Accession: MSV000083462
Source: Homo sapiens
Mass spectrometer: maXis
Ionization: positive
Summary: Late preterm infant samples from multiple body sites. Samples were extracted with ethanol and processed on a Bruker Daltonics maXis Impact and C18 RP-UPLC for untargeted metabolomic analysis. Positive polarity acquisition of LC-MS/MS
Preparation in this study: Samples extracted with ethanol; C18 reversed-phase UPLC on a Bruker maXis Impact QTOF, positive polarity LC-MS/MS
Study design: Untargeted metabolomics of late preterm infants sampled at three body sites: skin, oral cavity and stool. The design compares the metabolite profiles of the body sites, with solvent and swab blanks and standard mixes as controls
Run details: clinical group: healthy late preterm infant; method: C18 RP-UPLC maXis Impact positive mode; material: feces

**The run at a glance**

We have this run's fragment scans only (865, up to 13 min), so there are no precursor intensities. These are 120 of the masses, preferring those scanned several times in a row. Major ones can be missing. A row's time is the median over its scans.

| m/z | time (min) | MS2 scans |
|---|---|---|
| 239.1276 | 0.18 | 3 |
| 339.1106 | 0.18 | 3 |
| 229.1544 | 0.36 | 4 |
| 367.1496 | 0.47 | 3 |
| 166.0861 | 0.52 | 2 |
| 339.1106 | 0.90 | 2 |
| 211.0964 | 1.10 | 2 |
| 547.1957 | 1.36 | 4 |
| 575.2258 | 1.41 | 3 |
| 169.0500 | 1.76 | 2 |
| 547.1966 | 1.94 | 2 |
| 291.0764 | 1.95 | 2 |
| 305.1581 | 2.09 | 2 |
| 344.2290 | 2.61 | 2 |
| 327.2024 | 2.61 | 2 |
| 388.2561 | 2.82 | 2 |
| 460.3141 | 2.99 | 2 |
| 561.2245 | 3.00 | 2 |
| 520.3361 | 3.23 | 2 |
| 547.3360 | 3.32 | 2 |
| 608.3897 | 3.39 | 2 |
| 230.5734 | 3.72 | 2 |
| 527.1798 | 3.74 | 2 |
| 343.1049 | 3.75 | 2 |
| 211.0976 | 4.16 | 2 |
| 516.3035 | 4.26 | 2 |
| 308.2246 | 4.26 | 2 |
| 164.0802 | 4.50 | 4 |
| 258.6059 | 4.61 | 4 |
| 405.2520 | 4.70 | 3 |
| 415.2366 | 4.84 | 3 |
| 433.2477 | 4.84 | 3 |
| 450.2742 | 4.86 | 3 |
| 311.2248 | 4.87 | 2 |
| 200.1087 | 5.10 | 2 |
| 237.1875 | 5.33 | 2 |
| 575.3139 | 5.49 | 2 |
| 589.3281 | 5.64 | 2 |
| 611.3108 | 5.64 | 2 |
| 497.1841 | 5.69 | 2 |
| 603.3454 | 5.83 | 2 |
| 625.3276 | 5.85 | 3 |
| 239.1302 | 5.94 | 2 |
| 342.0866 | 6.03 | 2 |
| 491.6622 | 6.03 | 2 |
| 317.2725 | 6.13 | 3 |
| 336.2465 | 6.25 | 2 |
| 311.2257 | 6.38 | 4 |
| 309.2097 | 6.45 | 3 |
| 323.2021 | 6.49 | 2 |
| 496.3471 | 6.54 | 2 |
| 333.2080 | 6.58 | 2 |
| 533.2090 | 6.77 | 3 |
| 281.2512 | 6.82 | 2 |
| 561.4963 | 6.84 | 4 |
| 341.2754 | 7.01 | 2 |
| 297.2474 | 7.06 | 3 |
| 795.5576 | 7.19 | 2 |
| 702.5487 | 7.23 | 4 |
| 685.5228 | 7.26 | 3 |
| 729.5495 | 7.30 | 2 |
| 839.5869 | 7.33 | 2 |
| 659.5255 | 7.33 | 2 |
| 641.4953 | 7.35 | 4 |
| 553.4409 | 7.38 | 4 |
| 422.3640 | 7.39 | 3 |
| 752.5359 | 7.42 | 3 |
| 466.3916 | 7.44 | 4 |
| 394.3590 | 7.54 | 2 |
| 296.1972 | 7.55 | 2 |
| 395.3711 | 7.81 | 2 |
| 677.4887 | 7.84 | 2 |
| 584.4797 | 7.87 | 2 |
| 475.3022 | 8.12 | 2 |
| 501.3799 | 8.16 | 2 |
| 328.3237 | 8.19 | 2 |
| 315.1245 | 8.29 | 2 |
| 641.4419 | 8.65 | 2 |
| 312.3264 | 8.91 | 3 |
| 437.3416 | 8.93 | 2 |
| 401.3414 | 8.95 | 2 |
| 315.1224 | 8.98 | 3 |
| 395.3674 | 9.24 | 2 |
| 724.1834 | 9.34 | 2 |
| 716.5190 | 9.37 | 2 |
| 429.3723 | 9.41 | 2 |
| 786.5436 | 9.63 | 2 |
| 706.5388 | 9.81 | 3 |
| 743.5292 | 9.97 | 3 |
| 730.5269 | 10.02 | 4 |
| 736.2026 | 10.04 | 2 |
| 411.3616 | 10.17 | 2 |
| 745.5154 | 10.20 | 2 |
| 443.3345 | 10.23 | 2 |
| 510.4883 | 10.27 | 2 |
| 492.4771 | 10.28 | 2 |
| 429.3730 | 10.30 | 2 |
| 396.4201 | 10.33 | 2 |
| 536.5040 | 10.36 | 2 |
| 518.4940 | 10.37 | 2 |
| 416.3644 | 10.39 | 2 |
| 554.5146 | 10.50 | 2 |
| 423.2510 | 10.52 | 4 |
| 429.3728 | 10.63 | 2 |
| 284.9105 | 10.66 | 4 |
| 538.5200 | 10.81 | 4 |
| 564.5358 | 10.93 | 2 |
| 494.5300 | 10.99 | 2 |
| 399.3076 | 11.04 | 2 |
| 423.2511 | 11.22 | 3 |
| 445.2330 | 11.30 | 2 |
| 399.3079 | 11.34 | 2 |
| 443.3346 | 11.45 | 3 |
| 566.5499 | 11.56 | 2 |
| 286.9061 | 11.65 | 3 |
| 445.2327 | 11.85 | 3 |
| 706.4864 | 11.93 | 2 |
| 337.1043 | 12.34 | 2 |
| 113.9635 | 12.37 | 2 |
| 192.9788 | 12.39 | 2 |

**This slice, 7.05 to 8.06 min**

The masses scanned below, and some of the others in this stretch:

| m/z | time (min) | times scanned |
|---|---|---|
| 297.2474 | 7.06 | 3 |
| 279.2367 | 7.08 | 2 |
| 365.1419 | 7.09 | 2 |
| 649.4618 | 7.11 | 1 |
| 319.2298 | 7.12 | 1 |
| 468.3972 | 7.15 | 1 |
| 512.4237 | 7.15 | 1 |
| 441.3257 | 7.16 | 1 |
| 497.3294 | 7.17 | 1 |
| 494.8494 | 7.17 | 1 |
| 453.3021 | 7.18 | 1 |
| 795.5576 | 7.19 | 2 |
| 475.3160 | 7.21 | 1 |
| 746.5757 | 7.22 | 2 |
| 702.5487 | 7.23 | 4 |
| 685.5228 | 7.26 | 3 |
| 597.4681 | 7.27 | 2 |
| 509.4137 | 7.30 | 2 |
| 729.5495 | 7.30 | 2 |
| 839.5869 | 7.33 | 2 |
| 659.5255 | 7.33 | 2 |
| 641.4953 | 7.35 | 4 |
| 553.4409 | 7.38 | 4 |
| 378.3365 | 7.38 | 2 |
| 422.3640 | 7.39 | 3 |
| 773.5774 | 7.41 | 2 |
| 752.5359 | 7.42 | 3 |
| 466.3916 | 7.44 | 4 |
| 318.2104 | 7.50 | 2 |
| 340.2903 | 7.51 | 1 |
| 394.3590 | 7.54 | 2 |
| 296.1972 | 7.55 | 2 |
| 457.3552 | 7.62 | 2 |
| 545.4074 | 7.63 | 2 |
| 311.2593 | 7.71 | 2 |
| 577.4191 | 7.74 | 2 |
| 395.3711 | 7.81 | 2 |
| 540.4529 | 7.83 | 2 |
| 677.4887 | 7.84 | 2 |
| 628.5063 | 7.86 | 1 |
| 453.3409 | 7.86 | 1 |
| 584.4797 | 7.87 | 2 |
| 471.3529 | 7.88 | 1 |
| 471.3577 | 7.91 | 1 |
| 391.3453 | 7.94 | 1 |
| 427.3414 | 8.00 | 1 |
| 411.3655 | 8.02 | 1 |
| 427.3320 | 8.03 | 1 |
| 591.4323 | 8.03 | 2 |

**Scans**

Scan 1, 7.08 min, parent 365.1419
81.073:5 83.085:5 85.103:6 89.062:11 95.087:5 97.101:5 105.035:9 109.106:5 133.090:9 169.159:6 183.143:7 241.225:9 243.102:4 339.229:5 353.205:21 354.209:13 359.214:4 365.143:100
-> Low-mass fragments fit 97.101 C7H13+, 95.087 C7H11+, 83.085 C6H11+.

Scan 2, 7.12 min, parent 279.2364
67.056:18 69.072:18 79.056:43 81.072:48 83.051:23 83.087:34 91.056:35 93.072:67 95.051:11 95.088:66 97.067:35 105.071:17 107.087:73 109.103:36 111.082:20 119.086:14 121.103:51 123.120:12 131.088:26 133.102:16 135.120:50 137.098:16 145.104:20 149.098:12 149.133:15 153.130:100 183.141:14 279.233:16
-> Low-mass fragments fit 121.103 C9H13+, 109.103 C8H13+, 107.087 C8H11+.

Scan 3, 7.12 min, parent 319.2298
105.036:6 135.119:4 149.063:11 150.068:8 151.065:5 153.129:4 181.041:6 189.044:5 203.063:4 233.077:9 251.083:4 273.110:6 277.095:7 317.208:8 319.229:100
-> Ion formula probably C20H31O3+. This scan alone may not settle the call.

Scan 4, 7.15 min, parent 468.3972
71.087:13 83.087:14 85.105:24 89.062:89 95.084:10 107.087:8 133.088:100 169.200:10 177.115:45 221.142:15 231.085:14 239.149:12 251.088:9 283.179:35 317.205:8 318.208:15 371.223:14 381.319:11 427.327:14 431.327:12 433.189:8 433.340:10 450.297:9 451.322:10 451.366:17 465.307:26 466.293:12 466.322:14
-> Low-mass fragments fit 107.087 C8H11+, 89.062 C4H9O2+, 83.087 C6H11+, 71.087 C5H11+.

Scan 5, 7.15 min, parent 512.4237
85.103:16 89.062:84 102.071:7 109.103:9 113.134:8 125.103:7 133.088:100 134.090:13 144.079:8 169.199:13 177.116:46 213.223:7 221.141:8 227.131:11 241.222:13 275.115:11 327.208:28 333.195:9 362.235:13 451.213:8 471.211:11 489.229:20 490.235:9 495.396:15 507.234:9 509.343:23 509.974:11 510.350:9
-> Ion formula probably C26H58NO8+. Estimated probability 0.89. Likely class: Organooxygen compounds. This scan alone may not settle the call.

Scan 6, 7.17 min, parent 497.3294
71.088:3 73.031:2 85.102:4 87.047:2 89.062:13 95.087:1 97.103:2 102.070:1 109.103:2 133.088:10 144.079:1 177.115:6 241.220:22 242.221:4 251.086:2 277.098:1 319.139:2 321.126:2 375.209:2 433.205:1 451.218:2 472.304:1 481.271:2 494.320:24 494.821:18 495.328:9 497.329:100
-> Low-mass fragments fit 109.103 C8H13+, 97.103 C7H13+, 95.087 C7H11+, 89.062 C4H9O2+, 85.102 C6H13+.

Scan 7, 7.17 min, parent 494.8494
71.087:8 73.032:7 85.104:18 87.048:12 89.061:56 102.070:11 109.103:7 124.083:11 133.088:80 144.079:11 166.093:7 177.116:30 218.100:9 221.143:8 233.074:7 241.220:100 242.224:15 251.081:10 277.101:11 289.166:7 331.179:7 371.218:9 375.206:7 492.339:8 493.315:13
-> Low-mass fragments fit 89.061 C4H9O2+, 71.087 C5H11+.

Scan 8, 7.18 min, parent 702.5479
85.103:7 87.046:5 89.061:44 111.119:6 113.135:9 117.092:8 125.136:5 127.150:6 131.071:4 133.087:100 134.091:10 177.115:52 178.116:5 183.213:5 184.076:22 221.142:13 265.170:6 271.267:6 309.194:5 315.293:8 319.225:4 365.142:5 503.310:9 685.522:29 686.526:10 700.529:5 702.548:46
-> Mass differences fit NH3 to 685.522. Low-mass fragments fit 127.150 C9H19+, 89.061 C4H9O2+, 85.103 C6H13+.

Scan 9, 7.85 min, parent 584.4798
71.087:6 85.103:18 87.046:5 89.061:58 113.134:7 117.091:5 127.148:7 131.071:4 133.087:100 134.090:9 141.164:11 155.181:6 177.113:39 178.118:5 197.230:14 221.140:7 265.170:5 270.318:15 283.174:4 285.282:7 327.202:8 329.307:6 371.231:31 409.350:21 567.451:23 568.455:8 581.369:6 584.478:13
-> Ion formula probably C30H66NO9+. This scan alone may not settle the call. Estimated probability 0.80.
Possible structures for C30H62O9 [M+NH4]+ (probability): 0.42 CCCCCCCCCCCCCCOCCOCCOCCOCCOCCOCCOCCOCCO; 0.58 not listed

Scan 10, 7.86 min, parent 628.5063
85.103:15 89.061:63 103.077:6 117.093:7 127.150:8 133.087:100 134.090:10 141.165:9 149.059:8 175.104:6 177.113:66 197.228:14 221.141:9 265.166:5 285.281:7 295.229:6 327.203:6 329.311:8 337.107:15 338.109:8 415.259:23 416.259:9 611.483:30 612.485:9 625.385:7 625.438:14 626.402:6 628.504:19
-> Ion formula probably C32H70NO10+. This scan alone may not settle the call. Estimated probability 0.68.
Possible structures for C32H66O10 [M+NH4]+ (probability): 0.30 CCCCCCCCCCCCCCOCCOCCOCCOCCOCCOCCOCCOCCOCCO; 0.04 CCCCCCCCOCCOCCOCCOCCOCCOCCOCCOCCOCCOCCCCCC; 0.03 CCCCCCCOCCOCCOCCOCCOCCOCCOCCOCCOCCOCCCCCCC; 0.63 not listed

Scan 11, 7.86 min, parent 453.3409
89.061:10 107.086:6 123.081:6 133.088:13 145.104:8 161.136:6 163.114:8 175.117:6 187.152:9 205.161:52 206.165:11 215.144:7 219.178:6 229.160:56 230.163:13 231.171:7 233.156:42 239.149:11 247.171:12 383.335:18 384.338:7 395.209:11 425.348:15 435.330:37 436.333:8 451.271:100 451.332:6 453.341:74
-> Mass differences fit H2O to 435.330, CO to 425.348. Low-mass fragments fit 107.086 C8H11+, 89.061 C4H9O2+.

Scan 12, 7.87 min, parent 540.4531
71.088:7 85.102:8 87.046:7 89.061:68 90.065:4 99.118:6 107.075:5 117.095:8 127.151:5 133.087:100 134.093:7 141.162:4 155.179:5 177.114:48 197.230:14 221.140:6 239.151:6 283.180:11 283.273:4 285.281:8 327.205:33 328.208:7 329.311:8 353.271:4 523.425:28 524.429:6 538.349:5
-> Tentatively CCCCCCCCCCCCCCOCCOCCOCCOCCOCCOCCOCCO or a related isomer (C28H58O8, [M+NH4]+). This scan alone may not settle the call. Estimated probability 0.51.

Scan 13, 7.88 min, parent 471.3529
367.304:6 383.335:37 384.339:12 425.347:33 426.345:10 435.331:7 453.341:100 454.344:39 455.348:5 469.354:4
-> Formula candidates: C30H47O4+, score 0.50. Mass differences fit H2O to 453.341, CH2O2 to 425.347.

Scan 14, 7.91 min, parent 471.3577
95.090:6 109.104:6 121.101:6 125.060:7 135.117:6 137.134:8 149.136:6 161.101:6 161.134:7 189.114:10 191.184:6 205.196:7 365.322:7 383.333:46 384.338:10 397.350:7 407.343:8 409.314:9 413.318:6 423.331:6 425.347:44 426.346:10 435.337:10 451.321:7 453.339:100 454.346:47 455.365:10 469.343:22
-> Ion formula probably C29H47N2O3+. This scan alone may not settle the call.

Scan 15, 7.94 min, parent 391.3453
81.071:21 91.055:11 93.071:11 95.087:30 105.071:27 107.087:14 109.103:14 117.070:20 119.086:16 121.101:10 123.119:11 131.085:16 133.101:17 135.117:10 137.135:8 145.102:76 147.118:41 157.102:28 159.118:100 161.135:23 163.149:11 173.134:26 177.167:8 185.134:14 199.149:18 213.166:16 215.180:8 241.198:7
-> Formula candidates: C22H47O5+, score 0.22. Low-mass fragments fit 163.149 C12H19+, 109.103 C8H13+, 107.087 C8H11+, 95.087 C7H11+, 81.071 C6H9+.

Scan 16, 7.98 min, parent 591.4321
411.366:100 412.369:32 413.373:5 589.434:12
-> Likely formula C35H58O7 ([M+H]+, ion C35H59O7+). This scan alone may not settle the call. Estimated probability 0.84.
Possible structures for C35H58O7 [M+H]+ (probability): 0.38 CCC(CCC(C)C1CCC2C3C(=O)C=C4CC(OC5OC(CO)C(O)C(O)C5O)CCC4(C)C3CCC12C)C(C)C; 0.62 not listed

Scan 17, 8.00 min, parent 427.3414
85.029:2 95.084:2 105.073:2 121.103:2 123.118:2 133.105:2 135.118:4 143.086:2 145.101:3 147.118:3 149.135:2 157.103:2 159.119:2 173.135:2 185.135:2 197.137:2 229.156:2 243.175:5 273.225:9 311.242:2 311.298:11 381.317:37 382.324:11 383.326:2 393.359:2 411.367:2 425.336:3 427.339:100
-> Low-mass fragments fit 135.118 C10H15+, 121.103 C9H13+.

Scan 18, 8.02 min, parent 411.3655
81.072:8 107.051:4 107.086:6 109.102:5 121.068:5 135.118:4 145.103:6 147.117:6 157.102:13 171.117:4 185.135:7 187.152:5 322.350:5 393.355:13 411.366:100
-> Ion formula probably C29H47O+. Estimated probability 0.75. Likely class: Steroids and steroid derivatives.
Possible structures for C29H46O [M+H]+ (probability): 0.10 CCC(C=CC(C)C1CCC2C3CC(=O)C4CC=CCC4(C)C3CCC12C)C(C)C; 0.10 CCC(C=CC(C)C1CCC2C3CC(=O)C45CC4CCC5(C)C3CCC12C)C(C)C; 0.10 7-dehydroporiferasterol, CCC(C=CC(C)C1CCC2C3=CC=C4CC(O)CCC4(C)C3CCC21C)C(C)C; 0.05 Stigmasta-4,6-dien-3-one, CCC(CCC(C)C1CCC2C3C=CC4=CC(=O)CCC4(C)C3CCC12C)C(C)C; 0.65 not listed

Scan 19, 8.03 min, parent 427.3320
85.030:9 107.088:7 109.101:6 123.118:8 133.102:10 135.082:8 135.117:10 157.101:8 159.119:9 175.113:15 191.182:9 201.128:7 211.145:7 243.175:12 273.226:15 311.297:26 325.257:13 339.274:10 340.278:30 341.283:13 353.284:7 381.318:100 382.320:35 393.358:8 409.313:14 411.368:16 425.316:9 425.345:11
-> Formula candidates: C27H43N2O2+, score 0.28. Low-mass fragments fit 123.118 C9H15+, 85.030 C4H5O2+.

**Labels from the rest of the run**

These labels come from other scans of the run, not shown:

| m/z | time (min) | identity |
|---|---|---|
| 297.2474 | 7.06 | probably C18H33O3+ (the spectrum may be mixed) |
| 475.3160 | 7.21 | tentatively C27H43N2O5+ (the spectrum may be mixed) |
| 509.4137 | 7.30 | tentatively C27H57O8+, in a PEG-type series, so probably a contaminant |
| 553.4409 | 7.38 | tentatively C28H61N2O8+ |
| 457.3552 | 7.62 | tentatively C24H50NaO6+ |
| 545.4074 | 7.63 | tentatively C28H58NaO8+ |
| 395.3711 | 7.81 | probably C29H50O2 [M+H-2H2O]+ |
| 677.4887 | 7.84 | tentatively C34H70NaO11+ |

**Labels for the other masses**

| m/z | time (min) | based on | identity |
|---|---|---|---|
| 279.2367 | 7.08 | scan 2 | not assigned |
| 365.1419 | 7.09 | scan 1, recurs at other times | not assigned (perhaps background, or a peak's tail) |
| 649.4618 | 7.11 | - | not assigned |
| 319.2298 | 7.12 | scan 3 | tentatively C20H31O3+ |
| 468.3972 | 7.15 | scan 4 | not assigned |
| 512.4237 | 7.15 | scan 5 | tentatively C26H58NO8+ |
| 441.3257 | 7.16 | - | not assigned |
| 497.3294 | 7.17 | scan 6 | not assigned |
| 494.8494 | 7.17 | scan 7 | not assigned |
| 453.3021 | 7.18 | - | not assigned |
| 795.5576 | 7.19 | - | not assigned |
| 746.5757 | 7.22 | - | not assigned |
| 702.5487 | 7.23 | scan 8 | not assigned |
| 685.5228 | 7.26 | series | likely an ethoxylated polymer, in a series with steps of C2H4O |
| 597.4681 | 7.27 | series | likely an ethoxylated polymer, in a series with steps of C2H4O |
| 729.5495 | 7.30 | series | likely an ethoxylated polymer, in a series with steps of C2H4O |
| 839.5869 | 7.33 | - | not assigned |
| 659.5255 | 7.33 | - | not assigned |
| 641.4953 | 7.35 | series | likely an ethoxylated polymer, in a series with steps of C2H4O |
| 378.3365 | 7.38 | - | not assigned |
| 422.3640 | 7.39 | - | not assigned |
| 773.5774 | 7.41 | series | likely an ethoxylated polymer, in a series with steps of C2H4O |
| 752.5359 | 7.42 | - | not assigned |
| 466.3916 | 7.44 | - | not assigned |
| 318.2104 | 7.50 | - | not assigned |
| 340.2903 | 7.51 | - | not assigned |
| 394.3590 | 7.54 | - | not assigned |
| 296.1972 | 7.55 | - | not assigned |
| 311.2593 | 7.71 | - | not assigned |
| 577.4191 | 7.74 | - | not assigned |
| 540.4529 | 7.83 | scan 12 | tentatively CCCCCCCCCCCCCCOCCOCCOCCOCCOCCOCCOCCO or an isomer, C28H58O8 [M+NH4]+, usually a lab contaminant |
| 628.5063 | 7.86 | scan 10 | tentatively C32H70NO10+ |
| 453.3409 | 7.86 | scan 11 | not assigned |
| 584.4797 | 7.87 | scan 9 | tentatively C30H66NO9+ |
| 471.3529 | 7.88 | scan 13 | not assigned |
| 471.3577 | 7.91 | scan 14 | tentatively C29H47N2O3+ |
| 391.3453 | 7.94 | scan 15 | not assigned |
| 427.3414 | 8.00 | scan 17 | not assigned |
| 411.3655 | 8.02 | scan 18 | tentatively C29H47O+ |
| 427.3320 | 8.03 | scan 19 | not assigned |
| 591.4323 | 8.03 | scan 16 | probably C35H58O7 [M+H]+ |